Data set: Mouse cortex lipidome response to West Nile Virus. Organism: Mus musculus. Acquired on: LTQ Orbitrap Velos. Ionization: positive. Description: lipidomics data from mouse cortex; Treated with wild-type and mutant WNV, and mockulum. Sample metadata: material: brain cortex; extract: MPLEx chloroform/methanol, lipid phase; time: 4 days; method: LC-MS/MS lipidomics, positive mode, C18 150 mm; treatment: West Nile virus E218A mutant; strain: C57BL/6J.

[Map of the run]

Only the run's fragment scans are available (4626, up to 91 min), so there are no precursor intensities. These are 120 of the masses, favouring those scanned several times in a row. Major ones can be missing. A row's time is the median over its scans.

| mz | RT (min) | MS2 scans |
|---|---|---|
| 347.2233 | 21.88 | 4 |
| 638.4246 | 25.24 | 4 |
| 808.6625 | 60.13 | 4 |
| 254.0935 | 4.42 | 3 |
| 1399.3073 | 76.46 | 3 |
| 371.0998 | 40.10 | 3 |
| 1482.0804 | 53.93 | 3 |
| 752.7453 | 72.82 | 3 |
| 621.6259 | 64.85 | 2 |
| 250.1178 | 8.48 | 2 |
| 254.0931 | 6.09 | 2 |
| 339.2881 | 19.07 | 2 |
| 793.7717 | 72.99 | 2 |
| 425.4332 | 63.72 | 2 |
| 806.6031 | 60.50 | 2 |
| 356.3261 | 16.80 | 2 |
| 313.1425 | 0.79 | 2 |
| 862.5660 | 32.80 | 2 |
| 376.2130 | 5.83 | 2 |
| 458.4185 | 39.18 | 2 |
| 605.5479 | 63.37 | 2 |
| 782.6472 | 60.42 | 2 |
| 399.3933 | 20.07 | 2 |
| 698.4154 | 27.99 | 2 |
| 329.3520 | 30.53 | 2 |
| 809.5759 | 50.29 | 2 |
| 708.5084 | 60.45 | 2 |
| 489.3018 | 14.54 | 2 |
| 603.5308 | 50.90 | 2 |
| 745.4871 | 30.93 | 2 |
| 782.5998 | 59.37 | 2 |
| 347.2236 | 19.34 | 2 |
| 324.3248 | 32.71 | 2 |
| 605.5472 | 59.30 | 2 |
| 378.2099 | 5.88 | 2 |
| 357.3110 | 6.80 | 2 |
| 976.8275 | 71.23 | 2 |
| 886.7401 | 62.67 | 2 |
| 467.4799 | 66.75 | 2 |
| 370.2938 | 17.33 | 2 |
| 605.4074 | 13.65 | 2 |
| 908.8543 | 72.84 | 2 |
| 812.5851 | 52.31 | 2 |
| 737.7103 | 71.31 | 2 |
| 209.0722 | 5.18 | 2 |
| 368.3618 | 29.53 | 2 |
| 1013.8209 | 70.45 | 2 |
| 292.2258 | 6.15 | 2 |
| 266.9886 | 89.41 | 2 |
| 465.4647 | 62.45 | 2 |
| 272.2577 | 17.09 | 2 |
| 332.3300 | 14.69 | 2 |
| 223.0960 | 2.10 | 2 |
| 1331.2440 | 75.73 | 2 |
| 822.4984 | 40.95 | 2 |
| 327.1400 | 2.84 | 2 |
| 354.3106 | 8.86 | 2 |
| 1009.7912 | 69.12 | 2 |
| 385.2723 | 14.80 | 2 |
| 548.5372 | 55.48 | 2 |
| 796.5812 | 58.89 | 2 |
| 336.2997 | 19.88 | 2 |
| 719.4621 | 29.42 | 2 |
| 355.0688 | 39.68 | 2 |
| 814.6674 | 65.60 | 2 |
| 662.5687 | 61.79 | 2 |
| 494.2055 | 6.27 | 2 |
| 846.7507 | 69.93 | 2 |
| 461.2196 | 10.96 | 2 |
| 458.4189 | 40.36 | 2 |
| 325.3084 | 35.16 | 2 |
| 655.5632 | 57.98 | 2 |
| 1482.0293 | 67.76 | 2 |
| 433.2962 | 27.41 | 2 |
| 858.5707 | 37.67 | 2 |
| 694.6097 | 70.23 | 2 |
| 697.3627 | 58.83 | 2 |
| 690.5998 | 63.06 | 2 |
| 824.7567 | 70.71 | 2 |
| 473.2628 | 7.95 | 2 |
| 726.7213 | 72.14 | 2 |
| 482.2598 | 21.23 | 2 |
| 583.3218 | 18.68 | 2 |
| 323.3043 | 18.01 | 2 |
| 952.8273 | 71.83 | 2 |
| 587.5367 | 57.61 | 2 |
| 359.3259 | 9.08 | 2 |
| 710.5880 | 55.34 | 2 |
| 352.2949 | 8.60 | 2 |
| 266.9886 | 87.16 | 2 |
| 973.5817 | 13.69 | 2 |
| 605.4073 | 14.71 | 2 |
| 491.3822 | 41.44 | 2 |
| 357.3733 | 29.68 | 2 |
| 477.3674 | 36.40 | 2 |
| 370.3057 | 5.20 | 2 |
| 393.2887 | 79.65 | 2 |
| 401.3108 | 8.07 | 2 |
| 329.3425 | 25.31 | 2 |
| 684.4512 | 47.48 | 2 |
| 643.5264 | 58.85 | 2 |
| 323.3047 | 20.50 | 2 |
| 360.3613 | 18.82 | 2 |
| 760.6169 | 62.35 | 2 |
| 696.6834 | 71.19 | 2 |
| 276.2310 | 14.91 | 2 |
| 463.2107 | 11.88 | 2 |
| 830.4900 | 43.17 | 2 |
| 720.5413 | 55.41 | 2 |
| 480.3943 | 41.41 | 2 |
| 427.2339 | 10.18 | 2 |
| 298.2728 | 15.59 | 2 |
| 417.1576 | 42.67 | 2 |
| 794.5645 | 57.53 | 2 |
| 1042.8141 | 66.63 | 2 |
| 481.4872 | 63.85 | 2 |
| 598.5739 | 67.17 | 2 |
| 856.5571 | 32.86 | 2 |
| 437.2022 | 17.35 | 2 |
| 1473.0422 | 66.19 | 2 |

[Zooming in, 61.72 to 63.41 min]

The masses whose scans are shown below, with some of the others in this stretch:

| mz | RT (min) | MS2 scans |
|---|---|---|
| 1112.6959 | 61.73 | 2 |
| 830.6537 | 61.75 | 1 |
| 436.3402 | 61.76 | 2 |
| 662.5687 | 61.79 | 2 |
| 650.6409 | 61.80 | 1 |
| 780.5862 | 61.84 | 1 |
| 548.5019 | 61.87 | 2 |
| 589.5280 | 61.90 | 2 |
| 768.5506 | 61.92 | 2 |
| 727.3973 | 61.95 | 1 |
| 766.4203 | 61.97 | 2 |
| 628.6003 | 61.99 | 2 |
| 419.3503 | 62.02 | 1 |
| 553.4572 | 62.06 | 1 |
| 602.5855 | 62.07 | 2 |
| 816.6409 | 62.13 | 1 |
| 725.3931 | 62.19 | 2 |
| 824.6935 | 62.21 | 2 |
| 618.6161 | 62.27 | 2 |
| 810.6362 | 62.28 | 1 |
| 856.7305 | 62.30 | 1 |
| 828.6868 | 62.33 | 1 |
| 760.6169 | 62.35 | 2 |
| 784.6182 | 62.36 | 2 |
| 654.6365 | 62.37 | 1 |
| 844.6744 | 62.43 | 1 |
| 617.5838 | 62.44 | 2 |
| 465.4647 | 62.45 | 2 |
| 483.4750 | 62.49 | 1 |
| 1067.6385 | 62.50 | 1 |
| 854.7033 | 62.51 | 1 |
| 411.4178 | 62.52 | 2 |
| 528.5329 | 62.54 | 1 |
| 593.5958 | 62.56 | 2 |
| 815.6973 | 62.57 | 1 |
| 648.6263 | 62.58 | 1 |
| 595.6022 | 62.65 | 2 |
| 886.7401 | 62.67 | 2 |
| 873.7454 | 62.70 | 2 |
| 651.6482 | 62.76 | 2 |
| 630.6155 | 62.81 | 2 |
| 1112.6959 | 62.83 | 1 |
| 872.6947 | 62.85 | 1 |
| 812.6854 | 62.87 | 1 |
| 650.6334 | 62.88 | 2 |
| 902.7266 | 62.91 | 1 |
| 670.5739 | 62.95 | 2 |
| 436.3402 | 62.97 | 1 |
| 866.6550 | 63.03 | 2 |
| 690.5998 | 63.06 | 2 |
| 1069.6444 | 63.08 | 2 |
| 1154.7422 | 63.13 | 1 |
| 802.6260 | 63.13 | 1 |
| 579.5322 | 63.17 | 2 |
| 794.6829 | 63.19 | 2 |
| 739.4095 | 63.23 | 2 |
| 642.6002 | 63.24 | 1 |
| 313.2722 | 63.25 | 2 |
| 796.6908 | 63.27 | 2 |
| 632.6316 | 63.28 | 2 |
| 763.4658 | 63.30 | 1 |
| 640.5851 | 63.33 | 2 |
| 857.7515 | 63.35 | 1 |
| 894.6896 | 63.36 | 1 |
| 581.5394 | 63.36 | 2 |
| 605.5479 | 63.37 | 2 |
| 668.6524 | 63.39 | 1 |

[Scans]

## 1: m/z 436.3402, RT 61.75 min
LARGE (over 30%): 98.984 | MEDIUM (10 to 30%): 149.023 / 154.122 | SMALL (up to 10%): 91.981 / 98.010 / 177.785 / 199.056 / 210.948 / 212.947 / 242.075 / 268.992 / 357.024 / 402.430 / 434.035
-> Best ion formula, uncertain: C26H46NO4+.

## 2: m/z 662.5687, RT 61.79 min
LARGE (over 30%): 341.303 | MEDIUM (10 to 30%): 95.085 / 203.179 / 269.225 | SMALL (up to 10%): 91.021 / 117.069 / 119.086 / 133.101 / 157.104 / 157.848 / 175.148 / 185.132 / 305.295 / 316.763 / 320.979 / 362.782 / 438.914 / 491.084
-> Ion C41H76NO5+, likely [M+NH4]+ of C41H72O5; structure open. Confidence 1.00. Likely class: Glycerolipids.
Fragment ions:
- 95.085 C7H11+
- 117.069 C9H9+
- 119.086 C9H11+
- 133.101 C10H13+
- 175.148 C13H19+
- 185.132 C14H17+
- 203.179 C15H23+
- 341.303 C21H41O3+

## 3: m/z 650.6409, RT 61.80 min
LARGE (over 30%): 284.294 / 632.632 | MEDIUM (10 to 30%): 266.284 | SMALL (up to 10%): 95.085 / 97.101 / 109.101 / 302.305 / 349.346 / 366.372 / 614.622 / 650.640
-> Ion C42H84NO3+, likely [M+H]+ of C42H83NO3; structure open. Confidence 1.00. Likely class: Sphingolipids.
Fragment ions:
- 95.085 C7H11+
- 266.284 C18H36N+
- 284.294 C18H38NO+
- 302.305 C18H40NO2+
- 614.622 C42H80NO+
- 632.632 C42H82NO2+
- 650.640 C42H84NO3+ precursor

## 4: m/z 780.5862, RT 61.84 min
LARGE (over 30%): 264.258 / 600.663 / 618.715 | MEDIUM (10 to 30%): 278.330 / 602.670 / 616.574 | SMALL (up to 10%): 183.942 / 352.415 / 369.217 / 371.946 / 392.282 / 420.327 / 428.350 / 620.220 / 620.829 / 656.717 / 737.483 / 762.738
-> Best ion formula, uncertain: C45H83NO7P+. Some main peaks are unassigned, so the spectrum may be mixed.

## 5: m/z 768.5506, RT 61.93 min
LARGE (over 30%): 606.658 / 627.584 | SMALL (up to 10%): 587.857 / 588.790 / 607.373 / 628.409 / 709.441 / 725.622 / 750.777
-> Best ion formula, uncertain: C43H79NO8P+. Some main peaks are unassigned, so the spectrum may be mixed.

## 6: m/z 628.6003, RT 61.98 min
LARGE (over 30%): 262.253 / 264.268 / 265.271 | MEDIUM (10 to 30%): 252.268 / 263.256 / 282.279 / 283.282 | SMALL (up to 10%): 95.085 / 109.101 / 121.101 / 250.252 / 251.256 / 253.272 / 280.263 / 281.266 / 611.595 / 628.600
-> Level 3: Cer 42:3;O2 | C42H79NO3 | [M+H-H2O]+.
Fragment ions:
- 250.252 C17H32N+
- 252.268 C17H34N+
- 262.253 C18H32N+
- 264.268 C18H34N+
- 280.263 C18H34NO+
- 282.279 C18H36NO+
- 628.600 C42H78NO2+ precursor

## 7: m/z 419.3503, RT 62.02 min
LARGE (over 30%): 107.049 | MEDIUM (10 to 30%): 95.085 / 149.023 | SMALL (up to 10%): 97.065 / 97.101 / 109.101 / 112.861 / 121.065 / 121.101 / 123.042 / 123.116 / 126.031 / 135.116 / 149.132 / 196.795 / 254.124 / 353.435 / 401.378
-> Ion C27H47O3+, likely [M+H]+ of C27H46O3; structure open. Confidence 0.98.
Fragment ions:
- 95.085 C7H11+
- 107.049 C7H7O+
- 109.101 C8H13+
- 121.065 C8H9O+
- 121.101 C9H13+
- 135.116 C10H15+
Possible structures for C27H46O3 [M+H]+ (probability):
- octadecyl 3-(4-hydroxyphenyl)propanoate, CCCCCCCCCCCCCCCCCCOC(=O)CCc1ccc(O)cc1: 0.33
- 21-(4-hydroxyphenyl)henicosanoic acid, O=C(O)CCCCCCCCCCCCCCCCCCCCc1ccc(O)cc1: 0.03
- 3-(4-octadecoxyphenyl)propanoic acid, CCCCCCCCCCCCCCCCCCOc1ccc(CCC(=O)O)cc1: 0.03
- none of these: 0.61

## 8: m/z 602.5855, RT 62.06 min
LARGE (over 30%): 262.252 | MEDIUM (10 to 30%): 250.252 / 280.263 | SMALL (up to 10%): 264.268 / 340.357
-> The ion is C40H76NO2+. Confidence 1.00. Likely class: Fatty Acyls.
Fragment ions:
- 250.252 C17H32N+
- 262.252 C18H32N+
- 264.268 C18H34N+
- 280.263 C18H34NO+

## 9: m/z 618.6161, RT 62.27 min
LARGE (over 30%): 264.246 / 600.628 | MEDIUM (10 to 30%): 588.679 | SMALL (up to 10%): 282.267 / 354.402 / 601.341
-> The ion is C41H80NO2+. This scan alone may not settle the call. Some main peaks are unassigned, so the spectrum may be mixed.

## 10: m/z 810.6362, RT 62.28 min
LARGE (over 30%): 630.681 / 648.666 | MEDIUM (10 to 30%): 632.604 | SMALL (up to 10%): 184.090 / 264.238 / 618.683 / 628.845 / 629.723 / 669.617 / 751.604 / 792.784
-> Best ion formula, uncertain: C47H89NO7P+. This scan alone may not settle the call. Some main peaks are unassigned, so the spectrum may be mixed.

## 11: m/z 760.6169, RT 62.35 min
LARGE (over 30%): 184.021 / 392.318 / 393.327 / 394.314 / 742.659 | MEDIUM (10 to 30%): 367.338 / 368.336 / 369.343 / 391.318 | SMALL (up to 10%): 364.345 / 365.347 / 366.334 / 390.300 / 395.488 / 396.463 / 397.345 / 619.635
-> Best ion formula, uncertain: C43H87NO7P+. This scan alone may not settle the call.

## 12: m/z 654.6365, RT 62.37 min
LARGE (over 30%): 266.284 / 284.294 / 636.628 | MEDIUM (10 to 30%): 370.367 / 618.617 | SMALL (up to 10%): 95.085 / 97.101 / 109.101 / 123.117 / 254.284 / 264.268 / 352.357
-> Ion C41H84NO4+, likely [M+H]+ of C41H83NO4; structure open. Confidence 1.00. Likely class: Sphingolipids.
Fragment ions:
- 95.085 C7H11+
- 109.101 C8H13+
- 254.284 C17H36N+
- 266.284 C18H36N+
- 284.294 C18H38NO+
- 370.367 C23H48NO2+
- 618.617 C41H80NO2+
- 636.628 C41H82NO3+

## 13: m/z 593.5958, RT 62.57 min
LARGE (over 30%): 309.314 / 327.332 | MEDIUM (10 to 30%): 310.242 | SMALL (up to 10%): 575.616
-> Ion C38H77N2O2+, likely [M+H]+ of C38H76N2O2; structure open. Confidence 0.75.
Fragment ions:
- 309.314 C21H41O+
Possible structures for C38H76N2O2 [M+H]+ (probability):
- CCCCCCCCCCCCCCCCCC(=O)NCCNC(=O)CCCCCCCCCCCCCCCCC: 0.47
- CC(C)CCCCCCCCCCCCCCC(=O)NCCNC(=O)CCCCCCCCCCCCCCC(C)C: 0.05
- none of these: 0.48

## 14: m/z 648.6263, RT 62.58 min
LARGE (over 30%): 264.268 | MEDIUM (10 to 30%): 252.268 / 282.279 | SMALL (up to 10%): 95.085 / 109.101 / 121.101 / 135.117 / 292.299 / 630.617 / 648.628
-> Cer 18:1;O2/24:1, C42H81NO3, [M+H]+; ceramide by its class-specific fragments. Double-bond positions are not determined.
Fragment ions:
- 252.268 C17H34N+
- 264.268 C18H34N+
- 282.279 C18H36NO+
- 630.617 C42H80NO2+
- 648.628 C42H82NO3+ precursor

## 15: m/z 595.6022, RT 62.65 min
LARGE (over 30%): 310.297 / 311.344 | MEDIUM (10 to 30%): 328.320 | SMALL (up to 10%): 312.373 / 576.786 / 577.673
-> Best ion formula, uncertain: C38H77N2O2+. What was isolated is the M+2 isotope of that ion. Confidence 0.59.

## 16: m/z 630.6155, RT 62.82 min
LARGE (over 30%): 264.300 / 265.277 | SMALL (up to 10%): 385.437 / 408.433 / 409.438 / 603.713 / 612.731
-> Best ion formula, uncertain: C42H80NO2+. This scan alone may not settle the call.

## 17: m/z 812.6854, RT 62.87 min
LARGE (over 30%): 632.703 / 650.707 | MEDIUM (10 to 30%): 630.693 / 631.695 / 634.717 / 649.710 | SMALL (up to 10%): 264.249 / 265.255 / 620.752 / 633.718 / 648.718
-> Best ion formula, uncertain: C48H95NO6P+. Another ion of the same compound would help confirm this.

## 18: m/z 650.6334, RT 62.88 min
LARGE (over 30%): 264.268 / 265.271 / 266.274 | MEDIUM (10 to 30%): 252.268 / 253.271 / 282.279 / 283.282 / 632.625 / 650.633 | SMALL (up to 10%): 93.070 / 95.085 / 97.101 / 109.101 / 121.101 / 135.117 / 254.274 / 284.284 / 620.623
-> The ion is C42H82NO3+. What was isolated is the M+2 isotope of that ion.

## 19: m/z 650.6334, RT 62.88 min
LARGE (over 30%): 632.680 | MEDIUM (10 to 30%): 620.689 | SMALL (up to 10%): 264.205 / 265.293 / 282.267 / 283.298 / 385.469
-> Reads as inorganic or metal-containing ion. This scan alone may not settle the call. Confidence 0.77.

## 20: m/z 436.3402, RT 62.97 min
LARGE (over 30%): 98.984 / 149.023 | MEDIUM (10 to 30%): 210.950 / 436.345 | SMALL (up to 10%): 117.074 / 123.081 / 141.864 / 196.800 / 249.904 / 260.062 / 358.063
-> Best ion formula, uncertain: C26H46NO4+. Some main peaks are unassigned, so the spectrum may be mixed.

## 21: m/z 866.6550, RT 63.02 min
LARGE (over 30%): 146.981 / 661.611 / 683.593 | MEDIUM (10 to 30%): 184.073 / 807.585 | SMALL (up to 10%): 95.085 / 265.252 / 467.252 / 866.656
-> Probably PC 40:1, C48H94NO8P, as [M+Na]+. This scan alone may not settle the call. Confidence 0.71.
Fragment ions:
- 146.981 C2H5NaO4P+
- 467.252 C23H41NaO6P+
- 683.593 C43H80NaO4+
- 807.585 C45H85NaO8P+
- 866.656 C48H94NNaO8P+ precursor

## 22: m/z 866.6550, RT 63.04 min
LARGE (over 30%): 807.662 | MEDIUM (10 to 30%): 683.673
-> Probably PC 40:1, C48H94NO8P, as [M+Na]+. This scan alone may not settle the call. Confidence 0.74.
Fragment ions:
- 807.662 C47H93NaO6P+

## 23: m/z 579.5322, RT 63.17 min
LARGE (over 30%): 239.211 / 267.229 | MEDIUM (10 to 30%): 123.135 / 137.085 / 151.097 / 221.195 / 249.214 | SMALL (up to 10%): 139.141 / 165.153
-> The ion is C37H71O4+. This scan alone may not settle the call.

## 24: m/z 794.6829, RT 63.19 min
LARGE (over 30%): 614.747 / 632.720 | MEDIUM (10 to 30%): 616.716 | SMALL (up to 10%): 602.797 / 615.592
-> The ion is C48H92NO7+. This scan alone may not settle the call. Some main peaks are unassigned, so the spectrum may be mixed.

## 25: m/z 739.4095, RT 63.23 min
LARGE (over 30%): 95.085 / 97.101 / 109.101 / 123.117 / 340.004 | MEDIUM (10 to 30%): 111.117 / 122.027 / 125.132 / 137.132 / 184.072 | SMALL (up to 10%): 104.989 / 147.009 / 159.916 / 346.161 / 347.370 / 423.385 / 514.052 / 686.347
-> Low-mass fragments fit 137.132 C10H17+, 125.132 C9H17+, 123.117 C9H15+, 111.117 C8H15+, 109.101 C8H13+, 97.101 C7H13+, 95.085 C7H11+.

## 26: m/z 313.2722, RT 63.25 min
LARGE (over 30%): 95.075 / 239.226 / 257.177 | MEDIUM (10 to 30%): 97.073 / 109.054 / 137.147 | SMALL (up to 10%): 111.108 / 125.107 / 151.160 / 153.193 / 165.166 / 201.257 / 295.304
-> The ion is C19H37O3+. This scan alone may not settle the call. Some main peaks are unassigned, so the spectrum may be mixed.

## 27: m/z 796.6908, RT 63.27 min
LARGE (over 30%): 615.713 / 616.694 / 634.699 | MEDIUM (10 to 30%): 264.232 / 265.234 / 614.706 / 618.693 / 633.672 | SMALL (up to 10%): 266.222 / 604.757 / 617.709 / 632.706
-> Best ion formula, uncertain: C48H92NO7+. What was isolated is the M+2 isotope of that ion.

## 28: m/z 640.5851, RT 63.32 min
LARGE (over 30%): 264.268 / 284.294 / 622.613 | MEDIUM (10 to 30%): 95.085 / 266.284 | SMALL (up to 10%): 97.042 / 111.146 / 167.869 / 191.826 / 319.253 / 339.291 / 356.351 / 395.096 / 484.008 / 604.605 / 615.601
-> Best ion formula, uncertain: C39H78NO5+. Confidence 0.81. Likely class: Sphingolipids.
Fragment ions:
- 95.085 C7H11+
- 264.268 C18H34N+
- 266.284 C18H36N+
- 284.294 C18H38NO+
- 356.351 C22H46NO2+

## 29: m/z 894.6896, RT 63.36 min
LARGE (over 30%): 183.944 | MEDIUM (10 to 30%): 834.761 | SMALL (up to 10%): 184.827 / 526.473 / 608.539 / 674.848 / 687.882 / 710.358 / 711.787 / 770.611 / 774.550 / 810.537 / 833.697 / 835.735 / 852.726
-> Best ion formula, uncertain: C52H97NO8P+. This scan alone may not settle the call. Some main peaks are unassigned, so the spectrum may be mixed.

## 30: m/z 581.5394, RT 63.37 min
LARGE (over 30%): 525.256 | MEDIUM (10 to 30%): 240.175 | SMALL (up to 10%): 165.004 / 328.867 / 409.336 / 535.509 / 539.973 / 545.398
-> Best ion formula, uncertain: C37H71O4+. What was isolated is the M+2 isotope of that ion.

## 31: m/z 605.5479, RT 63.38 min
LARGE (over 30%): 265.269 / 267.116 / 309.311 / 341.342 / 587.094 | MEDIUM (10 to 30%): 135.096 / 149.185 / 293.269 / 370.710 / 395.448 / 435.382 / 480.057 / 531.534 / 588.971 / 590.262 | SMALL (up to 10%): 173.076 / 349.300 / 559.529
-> The ion is C39H73O4+. This scan alone may not settle the call.

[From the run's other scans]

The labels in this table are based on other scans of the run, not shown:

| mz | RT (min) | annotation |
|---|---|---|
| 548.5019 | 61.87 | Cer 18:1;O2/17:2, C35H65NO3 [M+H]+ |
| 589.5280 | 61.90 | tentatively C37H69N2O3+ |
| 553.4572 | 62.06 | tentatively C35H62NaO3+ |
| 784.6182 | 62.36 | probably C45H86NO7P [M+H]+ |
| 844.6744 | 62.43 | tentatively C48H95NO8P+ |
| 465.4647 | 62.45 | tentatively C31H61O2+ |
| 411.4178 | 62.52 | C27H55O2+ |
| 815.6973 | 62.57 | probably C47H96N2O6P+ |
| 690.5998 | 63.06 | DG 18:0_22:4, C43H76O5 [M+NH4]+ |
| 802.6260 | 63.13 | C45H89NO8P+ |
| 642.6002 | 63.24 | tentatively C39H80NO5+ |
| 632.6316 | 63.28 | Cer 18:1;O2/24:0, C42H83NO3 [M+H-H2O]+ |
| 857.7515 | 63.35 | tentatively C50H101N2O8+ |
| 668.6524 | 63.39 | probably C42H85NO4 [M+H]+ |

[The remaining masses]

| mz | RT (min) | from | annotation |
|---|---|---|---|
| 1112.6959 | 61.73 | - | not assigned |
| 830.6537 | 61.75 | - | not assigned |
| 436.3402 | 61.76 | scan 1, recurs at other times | tentatively C26H46NO4+ (perhaps background, or a peak's tail) |
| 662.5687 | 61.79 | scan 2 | probably C41H72O5 [M+NH4]+ |
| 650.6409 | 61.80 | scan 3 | probably C42H83NO3 [M+H]+ |
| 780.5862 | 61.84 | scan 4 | tentatively C45H83NO7P+ (the spectrum may be mixed) |
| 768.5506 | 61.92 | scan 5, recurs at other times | tentatively C43H79NO8P+ (the spectrum may be mixed) (perhaps background, or a peak's tail) |
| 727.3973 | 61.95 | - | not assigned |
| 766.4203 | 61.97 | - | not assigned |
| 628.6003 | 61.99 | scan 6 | Cer 42:3;O2, C42H79NO3 [M+H-H2O]+ |
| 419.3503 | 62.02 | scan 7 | probably C27H46O3 [M+H]+ |
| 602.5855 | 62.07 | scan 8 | C40H76NO2+ |
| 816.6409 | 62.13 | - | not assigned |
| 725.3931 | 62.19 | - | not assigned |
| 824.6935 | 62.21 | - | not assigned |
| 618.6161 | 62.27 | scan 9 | probably C41H80NO2+ (the spectrum may be mixed) |
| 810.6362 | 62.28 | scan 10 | tentatively C47H89NO7P+ (the spectrum may be mixed) |
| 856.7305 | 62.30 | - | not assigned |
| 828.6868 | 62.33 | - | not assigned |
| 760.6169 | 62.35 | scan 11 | tentatively C43H87NO7P+ |
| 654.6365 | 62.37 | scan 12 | probably C41H83NO4 [M+H]+ |
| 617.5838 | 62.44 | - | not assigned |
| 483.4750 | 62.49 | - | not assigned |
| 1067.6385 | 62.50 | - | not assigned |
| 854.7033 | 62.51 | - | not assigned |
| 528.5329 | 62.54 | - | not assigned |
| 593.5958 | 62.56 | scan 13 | probably C38H76N2O2 [M+H]+ |
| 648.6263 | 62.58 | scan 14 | Cer 18:1;O2/24:1, C42H81NO3 [M+H]+ |
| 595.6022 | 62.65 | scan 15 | perhaps an isotope peak of C38H77N2O2+ |
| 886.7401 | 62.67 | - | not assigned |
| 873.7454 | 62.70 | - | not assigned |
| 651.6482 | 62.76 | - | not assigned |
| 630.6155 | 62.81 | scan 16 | tentatively C42H80NO2+ |
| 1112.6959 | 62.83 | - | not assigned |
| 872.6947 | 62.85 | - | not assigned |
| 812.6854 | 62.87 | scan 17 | tentatively C48H95NO6P+ |
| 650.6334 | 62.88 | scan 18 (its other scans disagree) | perhaps an isotope peak of C42H82NO3+ |
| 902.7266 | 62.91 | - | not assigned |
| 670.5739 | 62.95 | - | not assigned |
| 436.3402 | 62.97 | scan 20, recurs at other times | tentatively C26H46NO4+ (the spectrum may be mixed) (perhaps background, or a peak's tail) |
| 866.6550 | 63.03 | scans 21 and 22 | likely PC 40:1, C48H94NO8P [M+Na]+ |
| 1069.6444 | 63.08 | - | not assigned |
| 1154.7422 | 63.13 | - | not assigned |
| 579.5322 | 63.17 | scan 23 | probably C37H71O4+ |
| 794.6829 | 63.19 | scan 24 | probably C48H92NO7+ (the spectrum may be mixed) |
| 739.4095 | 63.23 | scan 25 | not assigned |
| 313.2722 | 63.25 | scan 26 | probably C19H37O3+ (the spectrum may be mixed) |
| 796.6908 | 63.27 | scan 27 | perhaps an isotope peak of C48H92NO7+ |
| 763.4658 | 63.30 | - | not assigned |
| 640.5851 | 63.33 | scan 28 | tentatively C39H78NO5+ |
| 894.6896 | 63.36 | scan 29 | tentatively C52H97NO8P+ (the spectrum may be mixed) |
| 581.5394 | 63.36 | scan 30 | perhaps an isotope peak of C37H71O4+ |
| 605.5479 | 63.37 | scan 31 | probably C39H73O4+ |